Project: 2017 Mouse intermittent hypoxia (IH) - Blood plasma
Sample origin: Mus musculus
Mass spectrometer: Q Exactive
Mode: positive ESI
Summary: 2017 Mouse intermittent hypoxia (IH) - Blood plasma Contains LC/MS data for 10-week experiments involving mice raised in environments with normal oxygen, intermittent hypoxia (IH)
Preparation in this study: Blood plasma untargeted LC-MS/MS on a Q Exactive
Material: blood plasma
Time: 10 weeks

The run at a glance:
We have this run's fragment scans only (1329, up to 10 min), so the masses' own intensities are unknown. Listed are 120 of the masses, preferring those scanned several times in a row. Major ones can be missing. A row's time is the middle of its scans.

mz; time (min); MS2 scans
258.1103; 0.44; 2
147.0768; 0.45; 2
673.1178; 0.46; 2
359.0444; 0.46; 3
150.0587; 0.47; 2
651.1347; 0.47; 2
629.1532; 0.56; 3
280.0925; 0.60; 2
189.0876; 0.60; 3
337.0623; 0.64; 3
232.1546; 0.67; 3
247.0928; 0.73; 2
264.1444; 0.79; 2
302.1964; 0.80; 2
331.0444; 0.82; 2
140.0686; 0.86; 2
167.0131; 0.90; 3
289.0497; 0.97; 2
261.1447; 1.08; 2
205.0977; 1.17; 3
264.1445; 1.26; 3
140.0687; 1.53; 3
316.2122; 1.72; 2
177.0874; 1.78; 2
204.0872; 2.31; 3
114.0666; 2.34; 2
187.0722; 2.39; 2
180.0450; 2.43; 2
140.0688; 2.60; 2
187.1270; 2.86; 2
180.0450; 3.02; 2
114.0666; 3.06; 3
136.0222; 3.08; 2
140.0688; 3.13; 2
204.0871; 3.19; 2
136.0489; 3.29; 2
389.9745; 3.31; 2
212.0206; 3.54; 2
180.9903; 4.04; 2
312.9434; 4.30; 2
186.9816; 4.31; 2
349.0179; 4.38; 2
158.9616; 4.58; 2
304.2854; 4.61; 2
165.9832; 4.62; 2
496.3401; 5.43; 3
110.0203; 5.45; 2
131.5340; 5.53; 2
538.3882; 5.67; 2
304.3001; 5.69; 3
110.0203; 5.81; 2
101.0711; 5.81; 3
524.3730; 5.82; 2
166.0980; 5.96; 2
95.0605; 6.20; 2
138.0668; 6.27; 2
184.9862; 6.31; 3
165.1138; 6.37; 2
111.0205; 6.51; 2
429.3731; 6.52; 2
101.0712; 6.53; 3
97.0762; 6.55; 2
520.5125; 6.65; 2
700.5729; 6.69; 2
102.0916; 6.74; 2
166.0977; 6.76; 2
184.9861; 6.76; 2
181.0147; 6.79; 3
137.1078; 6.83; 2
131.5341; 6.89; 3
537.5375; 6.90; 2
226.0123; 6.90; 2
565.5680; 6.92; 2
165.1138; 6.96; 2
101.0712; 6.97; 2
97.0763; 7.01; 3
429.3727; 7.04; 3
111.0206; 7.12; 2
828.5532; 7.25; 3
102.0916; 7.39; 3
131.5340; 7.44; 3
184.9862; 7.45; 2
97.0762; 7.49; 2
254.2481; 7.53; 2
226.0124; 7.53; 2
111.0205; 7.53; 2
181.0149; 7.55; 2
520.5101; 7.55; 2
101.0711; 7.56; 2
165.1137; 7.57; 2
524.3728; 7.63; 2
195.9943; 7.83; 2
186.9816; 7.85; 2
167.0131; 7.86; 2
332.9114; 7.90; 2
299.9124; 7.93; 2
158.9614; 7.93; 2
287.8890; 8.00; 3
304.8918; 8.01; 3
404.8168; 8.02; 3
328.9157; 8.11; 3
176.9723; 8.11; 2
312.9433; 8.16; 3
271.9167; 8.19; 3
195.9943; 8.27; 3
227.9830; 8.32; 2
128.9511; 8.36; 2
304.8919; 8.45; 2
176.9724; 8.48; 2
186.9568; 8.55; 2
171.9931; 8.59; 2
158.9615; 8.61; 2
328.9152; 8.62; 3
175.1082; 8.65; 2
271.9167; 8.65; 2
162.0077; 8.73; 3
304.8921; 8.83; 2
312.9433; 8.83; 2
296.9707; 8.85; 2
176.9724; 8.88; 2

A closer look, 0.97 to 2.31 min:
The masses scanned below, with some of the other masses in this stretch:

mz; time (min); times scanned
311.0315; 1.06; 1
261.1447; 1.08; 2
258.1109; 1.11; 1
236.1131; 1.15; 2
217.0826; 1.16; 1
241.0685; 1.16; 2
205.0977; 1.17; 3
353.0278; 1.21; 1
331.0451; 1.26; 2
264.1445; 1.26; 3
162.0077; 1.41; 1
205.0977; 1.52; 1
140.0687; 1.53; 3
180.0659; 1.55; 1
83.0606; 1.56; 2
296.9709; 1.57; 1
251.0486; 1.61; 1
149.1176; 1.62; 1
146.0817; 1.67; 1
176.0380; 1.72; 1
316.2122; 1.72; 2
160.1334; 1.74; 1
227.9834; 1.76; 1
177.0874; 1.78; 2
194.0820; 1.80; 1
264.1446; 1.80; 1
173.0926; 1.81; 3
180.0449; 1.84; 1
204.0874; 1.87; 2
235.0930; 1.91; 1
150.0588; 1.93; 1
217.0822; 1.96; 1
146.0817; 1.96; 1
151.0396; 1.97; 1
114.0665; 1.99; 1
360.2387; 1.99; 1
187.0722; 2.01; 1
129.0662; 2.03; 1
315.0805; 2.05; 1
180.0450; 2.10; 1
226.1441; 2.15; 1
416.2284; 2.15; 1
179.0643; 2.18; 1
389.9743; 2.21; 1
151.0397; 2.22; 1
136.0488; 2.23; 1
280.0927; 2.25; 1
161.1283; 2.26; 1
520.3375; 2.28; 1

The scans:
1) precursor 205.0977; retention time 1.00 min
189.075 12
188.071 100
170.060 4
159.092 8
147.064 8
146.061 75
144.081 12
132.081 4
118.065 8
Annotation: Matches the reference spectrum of Tryptophan. Formula C11H12N2O2, ion [M+H]+, structure C(N)(Cc1c[nH]c2ccccc12)C(=O)O. Could also be O=C(O)CNCc1c[nH]c2ccccc12. (Organoheterocyclic compounds > Indoles and derivatives).
Peaks: 188.071 C11H10NO2+ (NH3 lost); 170.060 C11H8NO+ (H2O + NH3 lost); 159.092 C10H11N2+ (CH2O2 lost); 146.061 C9H8NO+ (C2H5NO lost); 144.081 C10H10N+ (CH3NO2 lost); 132.081 C9H10N+ (C2H3NO2 lost); 118.065 C8H8N+ (C3H5NO2 lost)

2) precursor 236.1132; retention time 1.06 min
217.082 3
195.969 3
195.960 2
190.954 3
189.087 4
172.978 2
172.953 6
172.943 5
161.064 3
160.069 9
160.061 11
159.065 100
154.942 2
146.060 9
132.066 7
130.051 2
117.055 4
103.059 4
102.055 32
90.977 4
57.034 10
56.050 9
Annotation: Ion formula C9H18NO6+; adduct and structure open. Estimated probability 1.00.
Peaks: 160.061 C6H10NO4+ (C3H8O2 lost); 159.065 C7H11O4+ (C2H7NO2 lost); 57.034 C3H5O+

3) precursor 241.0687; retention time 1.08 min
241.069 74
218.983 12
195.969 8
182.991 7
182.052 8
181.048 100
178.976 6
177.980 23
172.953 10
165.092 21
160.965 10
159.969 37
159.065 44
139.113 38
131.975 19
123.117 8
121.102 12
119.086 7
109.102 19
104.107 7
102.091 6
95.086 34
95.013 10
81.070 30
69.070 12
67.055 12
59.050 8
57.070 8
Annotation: Likely formula C9H14O6 ([M+Na]+, ion C9H14NaO6+). Estimated probability 0.97.
Possible structures for C9H14O6 [M+Na]+ (probability): triacetin, CC(=O)OCC(COC(C)=O)OC(C)=O (0.22); dimethyl 3-acetyloxypentanedioate, COC(=O)CC(CC(=O)OC)OC(C)=O (0.06); something else (0.72)
Peaks: 241.069 C9H14NaO6+ precursor; 182.991 C5H4NaO6+ (C4H10 lost); 181.048 C7H10NaO4+ (C2H4O2 lost); 159.065 C7H11O4+ (C2H3NaO2 lost); 95.086 C7H11+; 95.013 C5H3O2+; 81.070 C6H9+; 69.070 C5H9+; 67.055 C5H7+; 59.050 C3H7O+; 57.070 C4H9+

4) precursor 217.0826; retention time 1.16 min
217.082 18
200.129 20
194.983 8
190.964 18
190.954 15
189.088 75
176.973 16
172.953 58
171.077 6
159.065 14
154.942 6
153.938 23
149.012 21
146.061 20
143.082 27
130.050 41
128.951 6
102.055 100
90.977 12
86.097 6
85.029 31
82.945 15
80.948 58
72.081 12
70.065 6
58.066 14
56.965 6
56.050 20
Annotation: Likely formula C8H12N2O5 ([M+H]+, ion C8H13N2O5+). Estimated probability 0.78. Class: Carboxylic acids and derivatives.
Possible structures (probability): 2-[4-(carboxymethyl)-3-oxopiperazin-1-yl]acetic acid, O=C(O)CN1CCN(CC(=O)O)C(=O)C1 as [M+H]+ (0.18); Ethylenediaminetriacetic acid, O=C(O)CNCCN(CC(=O)O)CC(=O)O as [M+H-H2O]+ (0.07); something else (0.75)
Peaks: 217.082 C8H13N2O5+ precursor; 189.088 C7H13N2O4+ (CO lost); 171.077 C7H11N2O3+ (CH2O2 lost); 159.065 C7H11O4+ (CH2N2O lost); 143.082 C6H11N2O2+ (C2H2O3 lost); 130.050 C5H8NO3+ (C3H5NO2 lost); 102.055 C4H8NO2+; 86.097 C5H12N+; 85.029 C4H5O2+; 72.081 C4H10N+; 70.065 C4H8N+; 58.066 C3H8N+; 56.050 C3H6N+

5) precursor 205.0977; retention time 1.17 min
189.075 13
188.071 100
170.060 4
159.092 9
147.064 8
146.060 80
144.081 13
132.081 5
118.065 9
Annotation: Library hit: Tryptophan; C11H12N2O2; [M+H]+; NC(Cc1c[nH]c2ccccc12)C(=O)O. Could also be O=C(O)CNCc1c[nH]c2ccccc12. Belongs to Indoles and derivatives.
Peaks: 188.071 C11H10NO2+ (NH3 lost); 170.060 C11H8NO+ (H2O + NH3 lost); 159.092 C10H11N2+ (CH2O2 lost); 146.060 C9H8NO+ (C2H5NO lost); 144.081 C10H10N+ (CH3NO2 lost); 132.081 C9H10N+ (C2H3NO2 lost); 118.065 C8H8N+ (C3H5NO2 lost)

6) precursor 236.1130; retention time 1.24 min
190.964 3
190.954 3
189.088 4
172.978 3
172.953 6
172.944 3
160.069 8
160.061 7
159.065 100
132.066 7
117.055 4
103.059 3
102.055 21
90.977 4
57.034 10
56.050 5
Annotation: Ion formula C9H18NO6+; adduct and structure open. Estimated probability 1.00.
Peaks: 160.061 C6H10NO4+ (C3H8O2 lost); 159.065 C7H11O4+ (C2H7NO2 lost); 57.034 C3H5O+

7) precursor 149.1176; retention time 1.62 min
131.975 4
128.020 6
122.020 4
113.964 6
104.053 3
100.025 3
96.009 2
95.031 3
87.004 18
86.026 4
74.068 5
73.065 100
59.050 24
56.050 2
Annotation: Likely formula C7H16O3 ([M+H]+, ion C7H17O3+). Estimated probability 0.94. Class: Organooxygen compounds.
Possible structures for C7H16O3 [M+H]+ (probability): 1-(1-methoxypropan-2-yloxy)propan-2-ol, COCC(C)OCC(C)O (0.13); 2-(2-methoxypropoxy)propan-1-ol, COC(C)COC(C)CO (0.05); something else (0.82)
Peaks: 73.065 C4H9O+ (C3H8O2 lost); 59.050 C3H7O+ (C4H10O2 lost)

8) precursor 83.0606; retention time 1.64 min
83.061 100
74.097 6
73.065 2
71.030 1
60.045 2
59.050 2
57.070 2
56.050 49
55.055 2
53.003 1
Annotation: Likely formula C4H6N2 ([M+H]+, ion C4H7N2+). Estimated probability 0.96.
Possible structures for C4H6N2 [M+H]+ (probability): Fomepizole, Cc1cn[nH]c1 (0.35); 4-methylimidazole, Cc1cnc[nH]1 (0.06); something else (0.59)
Peaks: 83.061 C4H7N2+ precursor; 56.050 C3H6N+ (HCN lost)

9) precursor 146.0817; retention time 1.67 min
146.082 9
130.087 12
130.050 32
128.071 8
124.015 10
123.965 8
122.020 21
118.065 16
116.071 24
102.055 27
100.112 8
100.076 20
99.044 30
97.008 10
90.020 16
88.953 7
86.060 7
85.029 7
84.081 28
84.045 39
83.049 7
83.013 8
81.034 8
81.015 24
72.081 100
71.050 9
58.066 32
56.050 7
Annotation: Likely formula C6H11NO3 ([M+H]+, ion C6H12NO3+). Estimated probability 0.90. Class: Carboxylic acids and derivatives.
Possible structures for C6H11NO3 [M+H]+ (probability): N-Isobutyrylglycine, CC(C)C(=O)NCC(=O)O (0.06); N-butyrylglycine, CCCC(=O)NCC(=O)O (0.04); 2-acetamidobutanoic acid, CCC(NC(C)=O)C(=O)O (0.03); something else (0.87)
Peaks: 146.082 C6H12NO3+ precursor; 130.050 C5H8NO3+ (CH4 lost); 128.071 C6H10NO2+ (H2O lost); 116.071 C5H10NO2+ (CH2O lost); 102.055 C4H8NO2+ (C2H4O lost); 100.076 C5H10NO+ (CH2O2 lost); 99.044 C5H7O2+ (CH5NO lost); 90.020 C2H4NO3+ (C4H8 lost); 86.060 C4H8NO+ (C2H4O2 lost); 85.029 C4H5O2+ (C2H7NO lost); 84.081 C5H10N+ (CH2O3 lost); 84.045 C4H6NO+ (C2H6O2 lost); 83.049 C5H7O+ (CH5NO2 lost); 83.013 C4H3O2+; 81.034 C5H5O+; 72.081 C4H10N+ (C2H2O3 lost); 71.050 C4H7O+ (C2H5NO2 lost); 58.066 C3H8N+ (C3H4O3 lost); 56.050 C3H6N+ (C3H6O3 lost)

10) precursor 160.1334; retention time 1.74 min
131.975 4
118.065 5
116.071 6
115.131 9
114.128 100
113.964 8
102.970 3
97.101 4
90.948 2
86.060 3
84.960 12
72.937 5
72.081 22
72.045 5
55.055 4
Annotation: Ion formula C8H18NO2+; adduct and structure open. Estimated probability 1.00. Class: Carboxylic acids and derivatives.
Peaks: 116.071 C5H10NO2+ (C3H8 lost); 114.128 C7H16N+ (CH2O2 lost); 72.081 C4H10N+ (C4H8O2 lost); 72.045 C3H6NO+ (C5H12O lost)

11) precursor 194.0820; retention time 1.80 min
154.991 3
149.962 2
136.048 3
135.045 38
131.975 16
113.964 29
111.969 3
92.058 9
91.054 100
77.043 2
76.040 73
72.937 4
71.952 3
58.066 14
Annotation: [M+H]+ of C10H11NO3: Phenylacetylglycine, O=C(O)CNC(=O)Cc1ccccc1. Estimated probability 0.95.
Possible structures for C10H11NO3 [M+H]+ (probability): Phenylacetylglycine, O=C(O)CNC(=O)Cc1ccccc1 (0.95); something else (0.05)
Peaks: 135.045 C8H7O2+ (C2H5NO lost); 91.054 C7H7+ benzyl/tropylium; 76.040 C2H6NO2+; 58.066 C3H8N+

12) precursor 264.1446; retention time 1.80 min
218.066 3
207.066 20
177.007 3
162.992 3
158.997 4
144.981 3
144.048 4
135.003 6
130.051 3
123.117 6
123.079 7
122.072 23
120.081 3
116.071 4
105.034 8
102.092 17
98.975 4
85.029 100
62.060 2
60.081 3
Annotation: Lipid: CAR 4:0;O2 (C11H21NO6, [M+H]+).
Peaks: 123.117 C9H15+; 116.071 C5H10NO2+; 105.034 C7H5O+; 102.092 C5H12NO+; 85.029 C4H5O2+

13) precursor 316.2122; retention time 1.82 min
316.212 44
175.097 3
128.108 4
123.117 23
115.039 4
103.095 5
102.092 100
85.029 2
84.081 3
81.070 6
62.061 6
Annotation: Likely formula C16H29NO5 ([M+H]+, ion C16H30NO5+). Estimated probability 0.91. Class: Fatty Acyls.
Possible structures for C16H29NO5 [M+H]+ (probability): COC(=O)CCC(=O)OCCN1C(C)(C)CC(O)CC1(C)C (0.11); CC1(C)CC(OC(=O)CCCC(=O)O)CC(C)(C)N1CCO (in silico) (0.03); COC(=O)CCC(=O)OC1CC(C)(C)N(CCO)C(C)(C)C1 (in silico) (0.03); something else (0.83)
Peaks: 316.212 C16H30NO5+ precursor; 128.108 C7H14NO+; 123.117 C9H15+; 115.039 C5H7O3+; 102.092 C5H12NO+; 81.070 C6H9+; 62.061 C2H8NO+

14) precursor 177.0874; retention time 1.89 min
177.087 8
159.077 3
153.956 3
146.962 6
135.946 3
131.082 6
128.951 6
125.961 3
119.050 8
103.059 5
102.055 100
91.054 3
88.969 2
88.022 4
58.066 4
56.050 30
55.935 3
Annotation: Likely formula C6H12N2O4 ([M+H]+, ion C6H13N2O4+). Estimated probability 0.98. Class: Carboxylic acids and derivatives.
Possible structures for C6H12N2O4 [M+H]+ (probability): Ethylenediaminediacetic acid, O=C(O)CNCCNCC(=O)O (0.45); 2-amino-3-(carboxymethylamino)butanoic acid, CC(NCC(=O)O)C(N)C(=O)O (0.25); 2-amino-4-(2-aminoacetyl)oxybutanoic acid, NCC(=O)OCCC(N)C(=O)O (0.06); something else (0.24)
Peaks: 177.087 C6H13N2O4+ precursor; 131.082 C5H11N2O2+ (CH2O2 lost); 102.055 C4H8NO2+ (C2H5NO2 lost); 58.066 C3H8N+; 56.050 C3H6N+

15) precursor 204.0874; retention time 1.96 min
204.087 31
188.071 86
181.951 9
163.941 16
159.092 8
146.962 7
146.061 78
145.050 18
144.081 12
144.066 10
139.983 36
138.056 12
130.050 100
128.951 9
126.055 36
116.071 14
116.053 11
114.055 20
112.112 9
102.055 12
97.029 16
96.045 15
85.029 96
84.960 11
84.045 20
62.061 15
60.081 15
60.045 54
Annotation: Ion formula C8H14NO5+; adduct and structure open. Estimated probability 0.97.
Possible structures for C8H15NO6 [M+H-H2O]+ (probability): N-Acetyl-glucopyranosylamine, CC(=O)NC1OC(CO)C(O)C(O)C1O (0.11); something else (0.89)
Peaks: 204.087 C8H14NO5+ precursor; 145.050 C6H9O4+ (C2H5NO lost); 144.066 C6H10NO3+ (C2H4O2 lost); 138.056 C7H8NO2+; 130.050 C5H8NO3+ (C3H6O2 lost); 126.055 C6H8NO2+ (C2H6O3 lost); 116.071 C5H10NO2+ (C3H4O3 lost); 114.055 C5H8NO2+ (C3H6O3 lost); 102.055 C4H8NO2+; 97.029 C5H5O2+; 96.045 C5H6NO+; 85.029 C4H5O2+; 84.045 C4H6NO+; 62.061 C2H8NO+; 60.081 C3H10N+; 60.045 C2H6NO+

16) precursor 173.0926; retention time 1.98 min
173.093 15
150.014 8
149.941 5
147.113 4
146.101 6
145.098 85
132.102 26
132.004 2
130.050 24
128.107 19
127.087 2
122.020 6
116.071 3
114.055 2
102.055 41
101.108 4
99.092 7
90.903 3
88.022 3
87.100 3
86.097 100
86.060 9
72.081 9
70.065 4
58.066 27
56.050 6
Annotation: Likely formula C7H12N2O3 ([M+H]+, ion C7H13N2O3+). Estimated probability 0.82. Class: Carboxylic acids and derivatives.
Possible structures for C7H12N2O3 [M+H]+ (probability): 2-(4-methyl-2-oxopiperazin-1-yl)acetic acid, CN1CCN(CC(=O)O)C(=O)C1 (0.09); 1,4-dimethyl-5-oxopiperazine-2-carboxylic acid, CN1CC(C(=O)O)N(C)CC1=O (0.04); something else (0.87)
Peaks: 173.093 C7H13N2O3+ precursor; 145.098 C6H13N2O2+ (CO lost); 130.050 C5H8NO3+ (C2H5N lost); 102.055 C4H8NO2+ (C3H5NO lost); 99.092 C5H11N2+ (C2H2O3 lost); 86.097 C5H12N+ (C2HNO3 lost); 86.060 C4H8NO+ (C3H5NO2 lost); 72.081 C4H10N+; 70.065 C4H8N+; 58.066 C3H8N+; 56.050 C3H6N+

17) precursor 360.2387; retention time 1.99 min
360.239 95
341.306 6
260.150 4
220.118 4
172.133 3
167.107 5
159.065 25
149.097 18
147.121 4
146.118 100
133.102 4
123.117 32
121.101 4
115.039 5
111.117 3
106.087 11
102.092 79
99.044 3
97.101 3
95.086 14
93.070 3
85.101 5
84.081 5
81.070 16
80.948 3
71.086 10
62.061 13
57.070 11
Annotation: Likely formula C18H33NO6 ([M+H]+, ion C18H34NO6+). Estimated probability 0.95.
Possible structures for C18H33NO6 [M+H]+ (probability): COC(=O)CCC(=O)OC1CC(C)(C)N(OCC(C)(C)O)C(C)(C)C1 (0.04); CC(C)(O)CON1C(C)(C)CC(OC(=O)CCCC(=O)O)CC1(C)C (0.03); CC1(C)CC(O)CC(C)(C)N1CCOCCOC(=O)CCCC(=O)O (in silico) (0.03); something else (0.90)
Peaks: 360.239 C18H34NO6+ precursor; 260.150 C12H22NO5+; 220.118 C9H18NO5+; 167.107 C10H15O2+; 159.065 C7H11O4+; 149.097 C10H13O+; 146.118 C7H16NO2+; 133.102 C10H13+; 123.117 C9H15+; 115.039 C5H7O3+; 106.087 C4H12NO2+; 102.092 C5H12NO+; 95.086 C7H11+; 85.101 C6H13+; 84.081 C5H10N+; 81.070 C6H9+; 71.086 C5H11+; 62.061 C2H8NO+; 57.070 C4H9+

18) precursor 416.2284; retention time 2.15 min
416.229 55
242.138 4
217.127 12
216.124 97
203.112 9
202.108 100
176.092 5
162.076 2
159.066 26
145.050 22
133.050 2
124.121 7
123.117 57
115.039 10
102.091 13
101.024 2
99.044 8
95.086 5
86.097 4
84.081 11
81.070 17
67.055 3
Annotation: Likely formula C20H33NO8 ([M+H]+, ion C20H34NO8+). Estimated probability 0.95.
Peaks: 416.229 C20H34NO8+ precursor; 242.138 C12H20NO4+; 216.124 C10H18NO4+; 202.108 C9H16NO4+; 176.092 C7H14NO4+; 159.066 C7H11O4+; 145.050 C6H9O4+; 123.117 C9H15+; 115.039 C5H7O3+; 102.091 C5H12NO+; 99.044 C5H7O2+; 95.086 C7H11+; 86.097 C5H12N+; 84.081 C5H10N+; 81.070 C6H9+

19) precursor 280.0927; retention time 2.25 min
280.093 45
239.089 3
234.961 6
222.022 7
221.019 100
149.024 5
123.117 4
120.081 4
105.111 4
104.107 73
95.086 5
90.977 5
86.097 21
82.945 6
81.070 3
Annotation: [M+Na]+ of C8H20NO6P: Glycero-3-phosphocholine, C[N+](C)(C)CCOP(=O)([O-])OCC(O)CO. Estimated probability 0.95. Class: Glycerophospholipids.
Possible structures for C8H20NO6P [M+Na]+ (probability): Glycero-3-phosphocholine, C[N+](C)(C)CCOP(=O)([O-])OCC(O)CO (0.95); something else (0.05)
Peaks: 280.093 C8H20NNaO6P+ precursor; 221.019 C5H11NaO6P+ (*CCOP(=O)([O-])OCC(O)CO); 104.107 C5H14NO+ choline; 95.086 C7H11+; 86.097 C5H12N+

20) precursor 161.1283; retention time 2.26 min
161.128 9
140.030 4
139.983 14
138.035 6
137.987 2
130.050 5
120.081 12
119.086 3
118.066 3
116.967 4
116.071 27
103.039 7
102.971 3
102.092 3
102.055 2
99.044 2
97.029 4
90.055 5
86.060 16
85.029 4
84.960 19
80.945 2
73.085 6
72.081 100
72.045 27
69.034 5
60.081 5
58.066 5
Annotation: Ion formula C7H17N2O2+; adduct and structure open. Estimated probability 0.98.
Peaks: 161.128 C7H17N2O2+ precursor; 116.071 C5H10NO2+ (C2H7N lost); 90.055 C3H8NO2+ (C4H9N lost); 86.060 C4H8NO+ (C3H9NO lost); 85.029 C4H5O2+; 72.081 C4H10N+ (C3H7NO2 lost); 72.045 C3H6NO+ (C4H11NO lost); 69.034 C4H5O+; 60.081 C3H10N+; 58.066 C3H8N+

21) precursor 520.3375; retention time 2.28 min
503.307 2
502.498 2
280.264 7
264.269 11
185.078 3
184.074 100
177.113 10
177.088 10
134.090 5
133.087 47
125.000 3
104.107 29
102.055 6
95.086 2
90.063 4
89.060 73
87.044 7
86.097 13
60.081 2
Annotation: lysophosphatidylcholine; LPC 18:2; C26H50NO7P; [M+H]+.
Peaks: 280.264 C18H34NO+; 264.269 C18H34N+; 184.074 C5H15NO4P+; 104.107 C5H14NO+; 102.055 C4H8NO2+; 87.044 C4H7O2+; 86.097 C5H12N+

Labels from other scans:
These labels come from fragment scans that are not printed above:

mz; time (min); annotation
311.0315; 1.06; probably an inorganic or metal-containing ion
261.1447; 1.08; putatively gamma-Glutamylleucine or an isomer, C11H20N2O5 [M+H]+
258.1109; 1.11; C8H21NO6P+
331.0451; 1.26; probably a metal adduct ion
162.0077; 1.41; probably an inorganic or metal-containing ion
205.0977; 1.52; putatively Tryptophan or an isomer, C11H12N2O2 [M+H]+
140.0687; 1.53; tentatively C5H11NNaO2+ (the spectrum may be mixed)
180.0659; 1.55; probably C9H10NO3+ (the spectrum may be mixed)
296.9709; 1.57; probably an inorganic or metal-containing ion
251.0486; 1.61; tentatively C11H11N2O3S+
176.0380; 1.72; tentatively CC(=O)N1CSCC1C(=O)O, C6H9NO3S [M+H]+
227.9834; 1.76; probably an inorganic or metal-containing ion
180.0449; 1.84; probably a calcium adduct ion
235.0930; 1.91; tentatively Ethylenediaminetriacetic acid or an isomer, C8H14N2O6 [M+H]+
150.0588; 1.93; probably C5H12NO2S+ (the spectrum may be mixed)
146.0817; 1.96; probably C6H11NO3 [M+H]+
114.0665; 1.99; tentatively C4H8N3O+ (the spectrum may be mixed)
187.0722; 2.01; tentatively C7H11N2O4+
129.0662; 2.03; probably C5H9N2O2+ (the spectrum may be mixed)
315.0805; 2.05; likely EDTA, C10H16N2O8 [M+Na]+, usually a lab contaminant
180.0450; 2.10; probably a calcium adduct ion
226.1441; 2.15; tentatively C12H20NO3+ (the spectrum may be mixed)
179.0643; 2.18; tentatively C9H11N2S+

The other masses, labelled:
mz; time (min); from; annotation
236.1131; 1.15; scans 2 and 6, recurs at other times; C9H18NO6+ (perhaps background, or a peak's tail)
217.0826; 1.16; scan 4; probably C8H12N2O5 [M+H]+
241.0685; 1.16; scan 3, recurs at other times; probably C9H14O6 [M+Na]+ (perhaps background, or a peak's tail)
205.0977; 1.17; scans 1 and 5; putatively Tryptophan or an isomer, C11H12N2O2 [M+H]+
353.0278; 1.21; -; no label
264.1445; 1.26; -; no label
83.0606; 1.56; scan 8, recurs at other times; probably C4H6N2 [M+H]+ (perhaps background, or a peak's tail)
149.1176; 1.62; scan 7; probably C7H16O3 [M+H]+
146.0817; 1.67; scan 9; probably C6H11NO3 [M+H]+
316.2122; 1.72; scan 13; probably C16H29NO5 [M+H]+
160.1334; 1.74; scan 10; C8H18NO2+
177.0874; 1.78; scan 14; probably C6H12N2O4 [M+H]+
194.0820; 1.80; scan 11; Phenylacetylglycine, C10H11NO3 [M+H]+
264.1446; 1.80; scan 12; CAR 4:0;O2, C11H21NO6 [M+H]+
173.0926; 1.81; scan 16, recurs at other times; probably C7H12N2O3 [M+H]+ (perhaps background, or a peak's tail)
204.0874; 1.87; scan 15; C8H14NO5+
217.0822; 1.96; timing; probably [M+H-H2O]+ of the molecule that gives 235.0930 (tentatively Ethylenediaminetriacetic acid or an isomer)
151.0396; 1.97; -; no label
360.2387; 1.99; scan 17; probably C18H33NO6 [M+H]+
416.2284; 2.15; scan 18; probably C20H33NO8 [M+H]+
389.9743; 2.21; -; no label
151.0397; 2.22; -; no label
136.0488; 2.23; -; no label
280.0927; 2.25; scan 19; Glycero-3-phosphocholine, C8H20NO6P [M+Na]+
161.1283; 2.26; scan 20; C7H17N2O2+
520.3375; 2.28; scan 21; LPC 18:2, C26H50NO7P [M+H]+

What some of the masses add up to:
- At 1.91 min, 2 masses probably come from one molecule, tentatively Ethylenediaminetriacetic acid or an isomer (C8H14N2O6): 235.0930 [M+H]+ and 217.0822 [M+H-H2O]+.